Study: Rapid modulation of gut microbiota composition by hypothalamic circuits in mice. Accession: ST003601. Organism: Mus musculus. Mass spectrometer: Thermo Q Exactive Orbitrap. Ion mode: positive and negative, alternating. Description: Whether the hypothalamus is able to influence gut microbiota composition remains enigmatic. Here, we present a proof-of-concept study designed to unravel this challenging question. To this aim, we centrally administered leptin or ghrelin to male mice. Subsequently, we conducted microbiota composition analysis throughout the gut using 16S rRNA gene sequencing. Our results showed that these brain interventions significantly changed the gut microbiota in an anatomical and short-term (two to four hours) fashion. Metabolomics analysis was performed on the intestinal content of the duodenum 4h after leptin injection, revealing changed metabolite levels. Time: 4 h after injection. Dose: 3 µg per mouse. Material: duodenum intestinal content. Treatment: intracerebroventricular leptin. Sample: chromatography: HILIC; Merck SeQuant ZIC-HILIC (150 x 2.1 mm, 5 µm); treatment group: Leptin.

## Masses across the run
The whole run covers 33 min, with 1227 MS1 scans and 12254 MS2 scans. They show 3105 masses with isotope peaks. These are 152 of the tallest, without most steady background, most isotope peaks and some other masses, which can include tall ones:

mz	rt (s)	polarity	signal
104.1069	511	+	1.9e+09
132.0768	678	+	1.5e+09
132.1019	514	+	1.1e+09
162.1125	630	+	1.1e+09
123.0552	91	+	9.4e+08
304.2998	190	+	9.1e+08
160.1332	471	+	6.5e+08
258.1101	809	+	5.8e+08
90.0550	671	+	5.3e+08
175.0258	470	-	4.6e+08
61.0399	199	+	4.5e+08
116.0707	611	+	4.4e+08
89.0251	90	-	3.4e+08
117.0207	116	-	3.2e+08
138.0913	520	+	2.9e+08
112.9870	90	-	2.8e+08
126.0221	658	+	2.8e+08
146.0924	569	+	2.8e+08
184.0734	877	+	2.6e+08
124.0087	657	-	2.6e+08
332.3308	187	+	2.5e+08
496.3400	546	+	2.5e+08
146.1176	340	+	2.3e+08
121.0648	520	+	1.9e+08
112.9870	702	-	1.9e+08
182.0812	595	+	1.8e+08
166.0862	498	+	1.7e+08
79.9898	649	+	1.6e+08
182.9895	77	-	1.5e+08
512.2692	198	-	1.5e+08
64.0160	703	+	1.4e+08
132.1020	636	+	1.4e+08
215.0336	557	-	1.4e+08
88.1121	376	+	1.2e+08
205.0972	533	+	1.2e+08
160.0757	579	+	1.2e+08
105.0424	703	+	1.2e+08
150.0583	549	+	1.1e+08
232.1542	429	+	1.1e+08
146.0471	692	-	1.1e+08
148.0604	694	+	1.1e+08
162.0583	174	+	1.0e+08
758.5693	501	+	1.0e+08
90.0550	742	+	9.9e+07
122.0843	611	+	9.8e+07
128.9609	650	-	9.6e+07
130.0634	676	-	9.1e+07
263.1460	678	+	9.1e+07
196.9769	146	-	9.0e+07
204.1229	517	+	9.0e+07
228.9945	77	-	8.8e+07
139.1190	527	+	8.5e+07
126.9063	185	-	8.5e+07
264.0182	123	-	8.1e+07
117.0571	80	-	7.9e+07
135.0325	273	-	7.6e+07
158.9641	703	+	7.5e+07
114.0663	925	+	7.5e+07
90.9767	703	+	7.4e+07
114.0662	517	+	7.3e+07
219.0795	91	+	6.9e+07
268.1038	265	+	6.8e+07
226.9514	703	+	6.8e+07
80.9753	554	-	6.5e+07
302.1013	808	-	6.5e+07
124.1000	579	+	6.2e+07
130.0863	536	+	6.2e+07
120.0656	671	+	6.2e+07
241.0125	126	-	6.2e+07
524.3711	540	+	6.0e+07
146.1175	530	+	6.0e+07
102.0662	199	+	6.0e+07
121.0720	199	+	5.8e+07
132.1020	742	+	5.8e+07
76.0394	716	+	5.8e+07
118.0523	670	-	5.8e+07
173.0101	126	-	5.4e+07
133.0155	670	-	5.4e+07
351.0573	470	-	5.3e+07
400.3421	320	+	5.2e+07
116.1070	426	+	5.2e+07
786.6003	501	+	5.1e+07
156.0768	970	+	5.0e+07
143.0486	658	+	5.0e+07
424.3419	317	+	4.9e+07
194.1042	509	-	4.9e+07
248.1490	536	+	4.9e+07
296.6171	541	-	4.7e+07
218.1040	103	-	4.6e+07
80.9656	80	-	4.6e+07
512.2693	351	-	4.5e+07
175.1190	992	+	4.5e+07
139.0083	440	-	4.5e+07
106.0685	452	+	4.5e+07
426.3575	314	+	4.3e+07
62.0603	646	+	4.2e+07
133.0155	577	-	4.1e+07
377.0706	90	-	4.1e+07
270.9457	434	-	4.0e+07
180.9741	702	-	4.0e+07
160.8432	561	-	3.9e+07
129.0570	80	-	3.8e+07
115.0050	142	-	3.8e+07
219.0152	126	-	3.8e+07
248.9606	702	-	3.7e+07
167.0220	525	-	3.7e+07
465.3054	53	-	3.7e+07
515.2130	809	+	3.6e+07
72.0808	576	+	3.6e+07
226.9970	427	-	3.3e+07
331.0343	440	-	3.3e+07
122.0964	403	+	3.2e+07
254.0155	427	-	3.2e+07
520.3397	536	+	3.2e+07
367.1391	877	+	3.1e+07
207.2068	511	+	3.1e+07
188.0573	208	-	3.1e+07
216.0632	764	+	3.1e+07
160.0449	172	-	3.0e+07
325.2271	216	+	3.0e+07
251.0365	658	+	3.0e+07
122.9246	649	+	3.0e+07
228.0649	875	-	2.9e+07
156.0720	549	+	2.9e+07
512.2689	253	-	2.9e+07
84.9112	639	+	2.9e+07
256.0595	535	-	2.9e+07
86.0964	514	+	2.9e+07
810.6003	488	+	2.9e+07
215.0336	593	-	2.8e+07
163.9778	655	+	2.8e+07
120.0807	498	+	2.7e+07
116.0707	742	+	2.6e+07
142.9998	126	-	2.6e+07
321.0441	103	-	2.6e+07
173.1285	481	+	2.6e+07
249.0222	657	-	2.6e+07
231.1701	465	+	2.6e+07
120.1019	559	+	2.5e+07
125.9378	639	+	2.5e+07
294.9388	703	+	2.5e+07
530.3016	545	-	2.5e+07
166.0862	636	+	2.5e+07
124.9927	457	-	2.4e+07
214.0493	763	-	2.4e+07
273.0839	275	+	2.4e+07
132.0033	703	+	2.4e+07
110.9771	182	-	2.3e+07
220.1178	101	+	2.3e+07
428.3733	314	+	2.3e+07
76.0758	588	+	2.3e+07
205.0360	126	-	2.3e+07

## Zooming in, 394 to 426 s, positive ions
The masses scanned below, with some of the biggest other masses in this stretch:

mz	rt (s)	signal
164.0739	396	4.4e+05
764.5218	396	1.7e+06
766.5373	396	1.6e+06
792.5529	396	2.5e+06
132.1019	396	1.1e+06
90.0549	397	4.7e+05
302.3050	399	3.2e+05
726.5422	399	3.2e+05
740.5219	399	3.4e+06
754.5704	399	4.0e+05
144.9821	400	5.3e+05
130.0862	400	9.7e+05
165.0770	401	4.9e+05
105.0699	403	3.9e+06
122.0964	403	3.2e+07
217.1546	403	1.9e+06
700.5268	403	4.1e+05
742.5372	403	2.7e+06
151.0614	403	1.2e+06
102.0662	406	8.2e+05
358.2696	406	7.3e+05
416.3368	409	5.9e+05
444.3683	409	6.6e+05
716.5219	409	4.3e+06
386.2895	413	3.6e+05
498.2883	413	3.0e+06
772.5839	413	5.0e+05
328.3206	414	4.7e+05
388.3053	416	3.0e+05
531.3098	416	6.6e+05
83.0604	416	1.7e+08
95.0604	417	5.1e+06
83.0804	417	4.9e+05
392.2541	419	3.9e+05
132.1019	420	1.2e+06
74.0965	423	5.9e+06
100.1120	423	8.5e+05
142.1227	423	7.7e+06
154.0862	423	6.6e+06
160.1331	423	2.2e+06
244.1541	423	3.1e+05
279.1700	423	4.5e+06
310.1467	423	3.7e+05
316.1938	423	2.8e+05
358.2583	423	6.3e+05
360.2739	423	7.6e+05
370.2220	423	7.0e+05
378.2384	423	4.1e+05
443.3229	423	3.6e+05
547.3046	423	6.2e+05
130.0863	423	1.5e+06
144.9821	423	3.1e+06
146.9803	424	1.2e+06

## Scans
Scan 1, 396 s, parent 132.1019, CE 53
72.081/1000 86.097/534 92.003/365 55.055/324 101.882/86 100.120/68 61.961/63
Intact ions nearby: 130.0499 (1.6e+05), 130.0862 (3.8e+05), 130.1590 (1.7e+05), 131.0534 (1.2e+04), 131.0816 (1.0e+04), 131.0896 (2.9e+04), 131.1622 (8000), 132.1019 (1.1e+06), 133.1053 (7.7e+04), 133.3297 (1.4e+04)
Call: C6H14NO2+; most likely C6H13NO2 as [M+H]+. No structure assigned. (p = 0.96). Class: Carboxylic acids and derivatives.
Structure candidates for C6H13NO2 [M+H]+, most likely first:
Valine methyl ester, COC(=O)C(N)C(C)C, p=46%
beta-Homovaline, CC(C)C(N)CC(=O)O, p=4%
none of these, p=50%
Fragment ions:
55.055 = C4H7+ (loss of C2H7NO2)
72.081 = C4H10N+ (loss of C2H4O2)
86.097 = C5H12N+ (loss of CH2O2)

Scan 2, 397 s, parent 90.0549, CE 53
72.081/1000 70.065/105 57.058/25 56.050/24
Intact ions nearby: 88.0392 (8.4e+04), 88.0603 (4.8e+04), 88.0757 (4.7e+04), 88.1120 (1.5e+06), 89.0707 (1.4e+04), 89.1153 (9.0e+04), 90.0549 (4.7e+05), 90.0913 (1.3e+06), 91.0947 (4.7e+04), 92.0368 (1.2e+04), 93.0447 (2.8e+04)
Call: Ion formula C3H8NO2+; adduct and structure open. Much of the strong signal is not assigned to this ion. The spectrum may be mixed.

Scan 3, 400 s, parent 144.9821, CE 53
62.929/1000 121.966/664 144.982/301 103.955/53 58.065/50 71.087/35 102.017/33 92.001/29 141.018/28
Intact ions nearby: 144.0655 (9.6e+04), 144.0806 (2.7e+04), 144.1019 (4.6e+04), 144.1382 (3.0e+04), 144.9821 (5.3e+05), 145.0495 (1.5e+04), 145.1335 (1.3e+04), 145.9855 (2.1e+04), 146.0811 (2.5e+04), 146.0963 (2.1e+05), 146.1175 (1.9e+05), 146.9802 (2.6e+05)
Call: Likely inorganic or metal-containing ion. (p = 0.80)

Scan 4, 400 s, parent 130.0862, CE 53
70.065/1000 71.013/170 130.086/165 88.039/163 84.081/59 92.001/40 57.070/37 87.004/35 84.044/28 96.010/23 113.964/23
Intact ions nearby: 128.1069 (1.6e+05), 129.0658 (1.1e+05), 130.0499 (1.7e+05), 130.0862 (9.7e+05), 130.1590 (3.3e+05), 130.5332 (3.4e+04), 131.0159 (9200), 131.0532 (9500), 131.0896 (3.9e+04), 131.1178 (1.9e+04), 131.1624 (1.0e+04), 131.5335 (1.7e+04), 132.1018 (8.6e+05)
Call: C6H12NO2+; most likely C6H11NO2 as [M+H]+. No structure assigned. (p = 0.97).
Structure candidates for C6H11NO2 [M+H]+, most likely first:
3-iminohexanoic acid, CCCC(=N)CC(=O)O, p=5%
O=C(O)CC1CCCN1, p=5%
none of these, p=90%
Fragment ions:
70.065 = C4H8N+ (loss of C2H4O2)
71.013 = C3H3O2+ (loss of C3H9N)
84.081 = C5H10N+ (loss of CH2O2)
88.039 = C3H6NO2+ (loss of C3H6)
130.086 = precursor

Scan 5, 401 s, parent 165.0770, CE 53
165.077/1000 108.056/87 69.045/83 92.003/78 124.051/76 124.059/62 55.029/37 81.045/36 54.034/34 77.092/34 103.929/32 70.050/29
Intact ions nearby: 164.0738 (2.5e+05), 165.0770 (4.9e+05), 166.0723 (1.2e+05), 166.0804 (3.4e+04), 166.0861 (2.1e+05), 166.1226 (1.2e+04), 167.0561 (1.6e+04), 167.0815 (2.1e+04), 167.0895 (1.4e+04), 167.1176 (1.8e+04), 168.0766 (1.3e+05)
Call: Ion formula C7H9N4O+; adduct and structure open. (p = 0.96).
Fragment ions:
54.034 = C3H4N+
55.029 = C2H3N2+
69.045 = C3H5N2+ (loss of C4H4N2O)
81.045 = C4H5N2+ (loss of C3H4N2O)
108.056 = C5H6N3+ (loss of C2H3NO)
124.051 = C5H6N3O+ (loss of C2H3N)
165.077 = precursor

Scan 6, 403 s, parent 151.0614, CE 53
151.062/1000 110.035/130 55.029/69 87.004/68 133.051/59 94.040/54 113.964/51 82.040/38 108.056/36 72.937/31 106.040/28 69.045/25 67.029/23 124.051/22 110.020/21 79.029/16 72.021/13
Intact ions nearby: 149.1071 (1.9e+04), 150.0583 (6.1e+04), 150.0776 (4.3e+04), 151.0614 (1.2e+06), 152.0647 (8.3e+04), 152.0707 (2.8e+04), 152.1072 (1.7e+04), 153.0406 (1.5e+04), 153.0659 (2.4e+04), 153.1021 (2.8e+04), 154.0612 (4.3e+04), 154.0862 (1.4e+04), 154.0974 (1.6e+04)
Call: Ion formula C6H7N4O+; adduct and structure open. (p = 1.00). Class: Imidazopyrimidines.
Fragment ions:
55.029 = C2H3N2+ (loss of C4H4N2O)
67.029 = C3H3N2+ (loss of C3H4N2O)
69.045 = C3H5N2+ (loss of C3H2N2O)
79.029 = C4H3N2+ (loss of C2H4N2O)
82.040 = C3H4N3+ (loss of C3H3NO)
94.040 = C4H4N3+ (loss of C2H3NO)
106.040 = C5H4N3+ (loss of CH3NO)
108.056 = C5H6N3+ (loss of HNCO)
110.035 = C4H4N3O+ (loss of C2H3N)
124.051 = C5H6N3O+ (loss of HCN)
133.051 = C6H5N4+ (loss of H2O)
151.062 = precursor

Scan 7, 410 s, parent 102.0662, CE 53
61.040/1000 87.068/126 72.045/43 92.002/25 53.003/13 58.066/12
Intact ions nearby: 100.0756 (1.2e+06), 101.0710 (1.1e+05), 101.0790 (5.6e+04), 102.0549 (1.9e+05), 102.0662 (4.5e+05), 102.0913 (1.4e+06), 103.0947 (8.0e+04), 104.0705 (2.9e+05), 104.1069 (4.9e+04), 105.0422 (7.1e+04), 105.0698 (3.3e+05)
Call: Ion formula C3H8N3O+; adduct and structure open. (p = 1.00)

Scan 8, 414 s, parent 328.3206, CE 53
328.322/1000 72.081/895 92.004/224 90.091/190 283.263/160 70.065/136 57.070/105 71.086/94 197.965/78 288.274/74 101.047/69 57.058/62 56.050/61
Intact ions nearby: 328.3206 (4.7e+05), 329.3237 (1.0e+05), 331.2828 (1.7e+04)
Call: C20H42NO2+; most likely C20H41NO2 as [M+H]+. No structure assigned. (p = 0.96). Class: Fatty Acyls.
Structure candidates for C20H41NO2 [M+H]+, most likely first:
2-(dimethylamino)ethyl hexadecanoate, CCCCCCCCCCCCCCCC(=O)OCCN(C)C, p=16%
1-(dimethylamino)ethyl hexadecanoate, CCCCCCCCCCCCCCCC(=O)OC(C)N(C)C, p=9%
none of these, p=75%
Fragment ions:
56.050 = C3H6N+
57.070 = C4H9+
70.065 = C4H8N+
71.086 = C5H11+
72.081 = C4H10N+
90.091 = C4H12NO+
283.263 = C18H35O2+ (loss of C2H7N)
328.322 = precursor

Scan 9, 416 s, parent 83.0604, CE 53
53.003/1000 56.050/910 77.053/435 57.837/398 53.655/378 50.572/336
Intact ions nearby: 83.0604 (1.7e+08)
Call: C4H7N2+; most likely C4H6N2 as [M+H]+. No structure assigned. Much of the strong signal is not assigned to this ion.

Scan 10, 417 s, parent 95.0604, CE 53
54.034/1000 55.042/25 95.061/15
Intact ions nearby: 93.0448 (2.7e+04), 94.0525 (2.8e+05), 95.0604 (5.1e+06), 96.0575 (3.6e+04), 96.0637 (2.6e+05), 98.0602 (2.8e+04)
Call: Ion formula C5H7N2+; adduct and structure open. May be an in-source fragment. (p = 1.00).
Fragment ions:
54.034 = C3H4N+ (loss of C2H3N)
95.061 = precursor

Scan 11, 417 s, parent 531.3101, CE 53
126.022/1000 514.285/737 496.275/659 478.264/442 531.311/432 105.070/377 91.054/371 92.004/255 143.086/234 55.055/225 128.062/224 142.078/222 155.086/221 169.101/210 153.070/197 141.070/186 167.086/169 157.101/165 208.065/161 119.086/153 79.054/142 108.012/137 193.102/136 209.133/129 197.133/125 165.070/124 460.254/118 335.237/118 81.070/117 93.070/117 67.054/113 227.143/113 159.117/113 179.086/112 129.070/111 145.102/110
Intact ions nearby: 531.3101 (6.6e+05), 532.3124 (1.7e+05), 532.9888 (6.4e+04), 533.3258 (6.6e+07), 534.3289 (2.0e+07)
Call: C26H47N2O7S+; most likely C26H43NO7S as [M+NH4]+. No structure assigned. (p = 0.90). Class: Steroids and steroid derivatives. A better scan would help confirm this.
Structure candidates for C26H43NO7S [M+NH4]+, most likely first:
7-oxo-taurodeoxycholate, CC(CCC(=O)NCCS(=O)(=O)O)C1CCC2C3C(=O)CC4CC(O)CCC4(C)C3CC(O)C12C, p=15%
CC(CCC(=O)NCCS(=O)(=O)O)C1CCC2C3C(=O)C(O)C4CC(O)CCC4(C)C3CCC12C (in silico), p=8%
none of these, p=77%
Fragment ions:
55.055 = C4H7+
67.054 = C5H7+
79.054 = C6H7+
81.070 = C6H9+
91.054 = C7H7+
93.070 = C7H9+
105.070 = C8H9+
108.012 = C2H6NO2S+
119.086 = C9H11+
126.022 = C2H8NO3S+
128.062 = C10H8+•
129.070 = C10H9+
141.070 = C11H9+
142.078 = C11H10+•
143.086 = C11H11+
145.102 = C11H13+
155.086 = C12H11+
157.101 = C12H13+
159.117 = C12H15+
167.086 = C13H11+
169.101 = C13H13+
197.133 = C15H17+
208.065 = C7H14NO4S+
227.143 = C16H19O+
478.264 = C26H40NO5S+ (loss of 2 H2O + NH3)
514.285 = C26H44NO7S+ (loss of NH3)
531.311 = precursor

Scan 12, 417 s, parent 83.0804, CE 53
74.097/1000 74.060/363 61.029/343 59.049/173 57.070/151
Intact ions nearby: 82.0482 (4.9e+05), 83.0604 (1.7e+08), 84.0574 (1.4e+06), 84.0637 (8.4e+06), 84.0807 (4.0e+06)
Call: Not annotated. The spectrum may be mixed.

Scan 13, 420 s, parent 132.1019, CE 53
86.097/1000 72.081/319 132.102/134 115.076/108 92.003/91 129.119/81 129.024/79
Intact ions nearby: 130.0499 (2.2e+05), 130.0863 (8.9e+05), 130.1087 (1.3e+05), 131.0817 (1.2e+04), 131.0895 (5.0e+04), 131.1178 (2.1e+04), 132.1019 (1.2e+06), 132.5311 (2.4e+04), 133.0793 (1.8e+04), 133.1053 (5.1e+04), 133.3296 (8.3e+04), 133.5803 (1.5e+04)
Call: C6H14NO2+; most likely C6H13NO2 as [M+H]+. No structure assigned. (p = 0.94). Class: Carboxylic acids and derivatives.
Structure candidates for C6H13NO2 [M+H]+, most likely first:
Isoleucine, CCC(C)C(N)C(=O)O, p=14%
none of these, p=86%
Fragment ions:
72.081 = C4H10N+ (loss of C2H4O2)
86.097 = C5H12N+ (loss of CH2O2)
115.076 = C6H11O2+ (loss of NH3)
132.102 = precursor

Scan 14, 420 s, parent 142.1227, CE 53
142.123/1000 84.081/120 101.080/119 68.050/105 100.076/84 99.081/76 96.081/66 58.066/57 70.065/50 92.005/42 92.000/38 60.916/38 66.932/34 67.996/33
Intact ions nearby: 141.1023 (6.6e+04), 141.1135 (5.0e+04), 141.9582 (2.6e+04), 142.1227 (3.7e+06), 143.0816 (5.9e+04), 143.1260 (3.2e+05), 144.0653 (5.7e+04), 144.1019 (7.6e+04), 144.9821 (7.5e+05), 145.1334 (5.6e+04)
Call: Ion formula C8H16NO+; adduct and structure open. (p = 0.99).
Fragment ions:
58.066 = C3H8N+ (loss of C5H8O)
68.050 = C4H6N+ (loss of C4H10O)
70.065 = C4H8N+ (loss of C4H8O)
84.081 = C5H10N+ (loss of C3H6O)
96.081 = C6H10N+ (loss of C2H6O)
99.081 = C6H11O+ (loss of C2H5N)
100.076 = C5H10NO+ (loss of C3H6)
142.123 = precursor

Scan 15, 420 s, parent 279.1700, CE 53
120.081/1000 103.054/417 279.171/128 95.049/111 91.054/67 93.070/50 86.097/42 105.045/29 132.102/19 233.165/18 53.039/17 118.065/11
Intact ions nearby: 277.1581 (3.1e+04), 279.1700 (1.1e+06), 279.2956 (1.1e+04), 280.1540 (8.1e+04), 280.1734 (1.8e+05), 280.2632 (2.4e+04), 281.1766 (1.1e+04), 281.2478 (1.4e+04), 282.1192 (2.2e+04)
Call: [M+H]+ of C15H22N2O3; a weak lead is 2-[[(2S)-2-amino-3-phenylpropanoyl]amino]hexanoic acid, CCCCC(NC(=O)C(N)Cc1ccccc1)C(=O)O or something close to it. (p = 0.52). Class: Carboxylic acids and derivatives.
Fragment ions:
86.097 = C5H12N+
91.054 = C7H7+
93.070 = C7H9+
95.049 = C6H7O+
103.054 = C8H7+
120.081 = C8H10N+
279.171 = precursor

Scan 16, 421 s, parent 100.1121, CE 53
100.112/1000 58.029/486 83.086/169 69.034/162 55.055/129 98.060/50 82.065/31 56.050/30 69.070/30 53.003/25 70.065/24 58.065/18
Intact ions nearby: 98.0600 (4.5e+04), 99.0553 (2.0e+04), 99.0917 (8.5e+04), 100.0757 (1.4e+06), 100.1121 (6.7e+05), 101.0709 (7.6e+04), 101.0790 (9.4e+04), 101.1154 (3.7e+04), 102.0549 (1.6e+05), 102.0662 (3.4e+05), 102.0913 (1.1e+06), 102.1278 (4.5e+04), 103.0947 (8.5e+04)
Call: Ion formula C6H14N+; adduct and structure open. The spectrum may be mixed.

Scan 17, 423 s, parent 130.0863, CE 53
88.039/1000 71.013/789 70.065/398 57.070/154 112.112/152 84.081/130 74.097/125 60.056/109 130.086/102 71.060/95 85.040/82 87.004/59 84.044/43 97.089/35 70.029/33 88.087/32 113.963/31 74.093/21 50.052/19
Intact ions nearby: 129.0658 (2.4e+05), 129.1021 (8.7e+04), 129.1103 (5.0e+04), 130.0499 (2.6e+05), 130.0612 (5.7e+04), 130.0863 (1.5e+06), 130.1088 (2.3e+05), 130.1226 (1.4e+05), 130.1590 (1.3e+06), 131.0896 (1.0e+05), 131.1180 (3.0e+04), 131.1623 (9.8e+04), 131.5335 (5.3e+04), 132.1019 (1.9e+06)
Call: C6H12NO2+; most likely C6H11NO2 as [M+H]+. No structure assigned. (p = 0.82) The spectrum may be mixed.
Structure candidates for C6H11NO2 [M+H]+, most likely first:
3-oxo-N-propan-2-ylpropanamide, CC(C)NC(=O)CC=O, p=13%
none of these, p=87%
Fragment ions:
57.070 = C4H9+ (loss of C2H3NO2)
70.065 = C4H8N+ (loss of C2H4O2)
71.013 = C3H3O2+ (loss of C3H9N)
74.097 = C4H12N+ (loss of C2O2)
84.044 = C4H6NO+ (loss of C2H6O)
84.081 = C5H10N+ (loss of CH2O2)
88.039 = C3H6NO2+ (loss of C3H6)
130.086 = precursor

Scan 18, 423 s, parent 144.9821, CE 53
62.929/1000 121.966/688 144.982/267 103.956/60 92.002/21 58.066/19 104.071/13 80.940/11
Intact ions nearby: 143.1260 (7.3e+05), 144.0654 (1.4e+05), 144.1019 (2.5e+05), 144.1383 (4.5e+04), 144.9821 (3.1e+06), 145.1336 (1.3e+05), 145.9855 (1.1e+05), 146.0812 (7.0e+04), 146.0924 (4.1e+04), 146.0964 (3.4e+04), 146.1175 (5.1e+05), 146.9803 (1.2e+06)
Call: Likely inorganic or metal-containing ion. (p = 0.80)

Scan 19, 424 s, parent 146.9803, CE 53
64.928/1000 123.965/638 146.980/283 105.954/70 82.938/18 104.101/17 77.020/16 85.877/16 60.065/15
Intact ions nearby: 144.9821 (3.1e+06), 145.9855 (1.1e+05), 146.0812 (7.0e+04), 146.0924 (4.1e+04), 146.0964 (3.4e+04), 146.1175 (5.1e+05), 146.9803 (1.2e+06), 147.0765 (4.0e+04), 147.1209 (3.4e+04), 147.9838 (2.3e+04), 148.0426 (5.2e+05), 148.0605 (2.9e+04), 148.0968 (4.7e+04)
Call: Likely inorganic or metal-containing ion. (p = 0.80)

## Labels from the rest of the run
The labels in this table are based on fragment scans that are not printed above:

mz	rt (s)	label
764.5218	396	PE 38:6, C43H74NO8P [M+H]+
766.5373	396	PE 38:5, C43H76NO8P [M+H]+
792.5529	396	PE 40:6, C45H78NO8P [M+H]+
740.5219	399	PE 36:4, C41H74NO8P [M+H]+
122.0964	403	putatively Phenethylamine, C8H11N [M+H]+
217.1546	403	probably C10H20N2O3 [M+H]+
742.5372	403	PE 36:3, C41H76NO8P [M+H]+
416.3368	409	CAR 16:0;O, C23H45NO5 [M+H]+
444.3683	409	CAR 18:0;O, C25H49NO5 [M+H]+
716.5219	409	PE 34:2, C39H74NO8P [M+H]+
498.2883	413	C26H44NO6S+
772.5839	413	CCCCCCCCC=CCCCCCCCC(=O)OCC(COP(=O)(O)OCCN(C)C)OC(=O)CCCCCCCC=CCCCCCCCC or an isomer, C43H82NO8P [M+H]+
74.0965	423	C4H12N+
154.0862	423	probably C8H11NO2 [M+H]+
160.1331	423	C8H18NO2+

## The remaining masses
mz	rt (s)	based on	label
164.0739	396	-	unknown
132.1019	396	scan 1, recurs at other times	probably C6H13NO2 [M+H]+ (perhaps background, or a peak's tail)
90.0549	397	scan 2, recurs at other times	probably C3H8NO2+ (the spectrum may be mixed) (perhaps background, or a peak's tail)
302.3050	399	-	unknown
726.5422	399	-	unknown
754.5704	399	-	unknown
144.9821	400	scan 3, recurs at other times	probably an inorganic or metal-containing ion (perhaps background, or a peak's tail)
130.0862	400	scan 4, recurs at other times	probably C6H11NO2 [M+H]+ (perhaps background, or a peak's tail)
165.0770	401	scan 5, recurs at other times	C7H9N4O+ (perhaps background, or a peak's tail)
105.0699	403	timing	probably [M+H-NH3]+ of the molecule that gives 122.0964 (putatively Phenethylamine)
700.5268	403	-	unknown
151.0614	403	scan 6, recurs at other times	C6H7N4O+ (perhaps background, or a peak's tail)
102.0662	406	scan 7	C3H8N3O+
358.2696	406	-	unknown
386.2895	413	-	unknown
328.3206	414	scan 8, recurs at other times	probably C20H41NO2 [M+H]+ (perhaps background, or a peak's tail)
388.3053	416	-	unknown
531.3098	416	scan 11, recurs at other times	probably C26H43NO7S [M+NH4]+ (perhaps background, or a peak's tail)
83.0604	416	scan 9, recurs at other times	probably C4H6N2 [M+H]+ (the spectrum may be mixed) (perhaps background, or a peak's tail)
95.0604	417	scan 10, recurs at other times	C5H7N2+ (perhaps background, or a peak's tail)
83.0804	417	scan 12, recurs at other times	unknown (perhaps background, or a peak's tail)
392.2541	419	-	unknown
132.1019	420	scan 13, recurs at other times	probably C6H13NO2 [M+H]+ (perhaps background, or a peak's tail)
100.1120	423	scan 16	probably C6H14N+ (the spectrum may be mixed)
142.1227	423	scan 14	C8H16NO+
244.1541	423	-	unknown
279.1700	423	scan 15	tentatively 2-[[(2S)-2-amino-3-phenylpropanoyl]amino]hexanoic acid or an isomer, C15H22N2O3 [M+H]+
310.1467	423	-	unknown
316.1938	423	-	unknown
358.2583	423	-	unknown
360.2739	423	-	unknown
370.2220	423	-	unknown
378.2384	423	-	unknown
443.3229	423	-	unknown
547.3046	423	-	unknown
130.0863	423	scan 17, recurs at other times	probably C6H11NO2 [M+H]+ (the spectrum may be mixed) (perhaps background, or a peak's tail)
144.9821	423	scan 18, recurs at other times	probably an inorganic or metal-containing ion (perhaps background, or a peak's tail)
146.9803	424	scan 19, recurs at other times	probably an inorganic or metal-containing ion (perhaps background, or a peak's tail)

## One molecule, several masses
- At 403 s, 2 masses probably come from one molecule, putatively Phenethylamine (C8H11N): 122.0964 [M+H]+ and 105.0699 [M+H-NH3]+.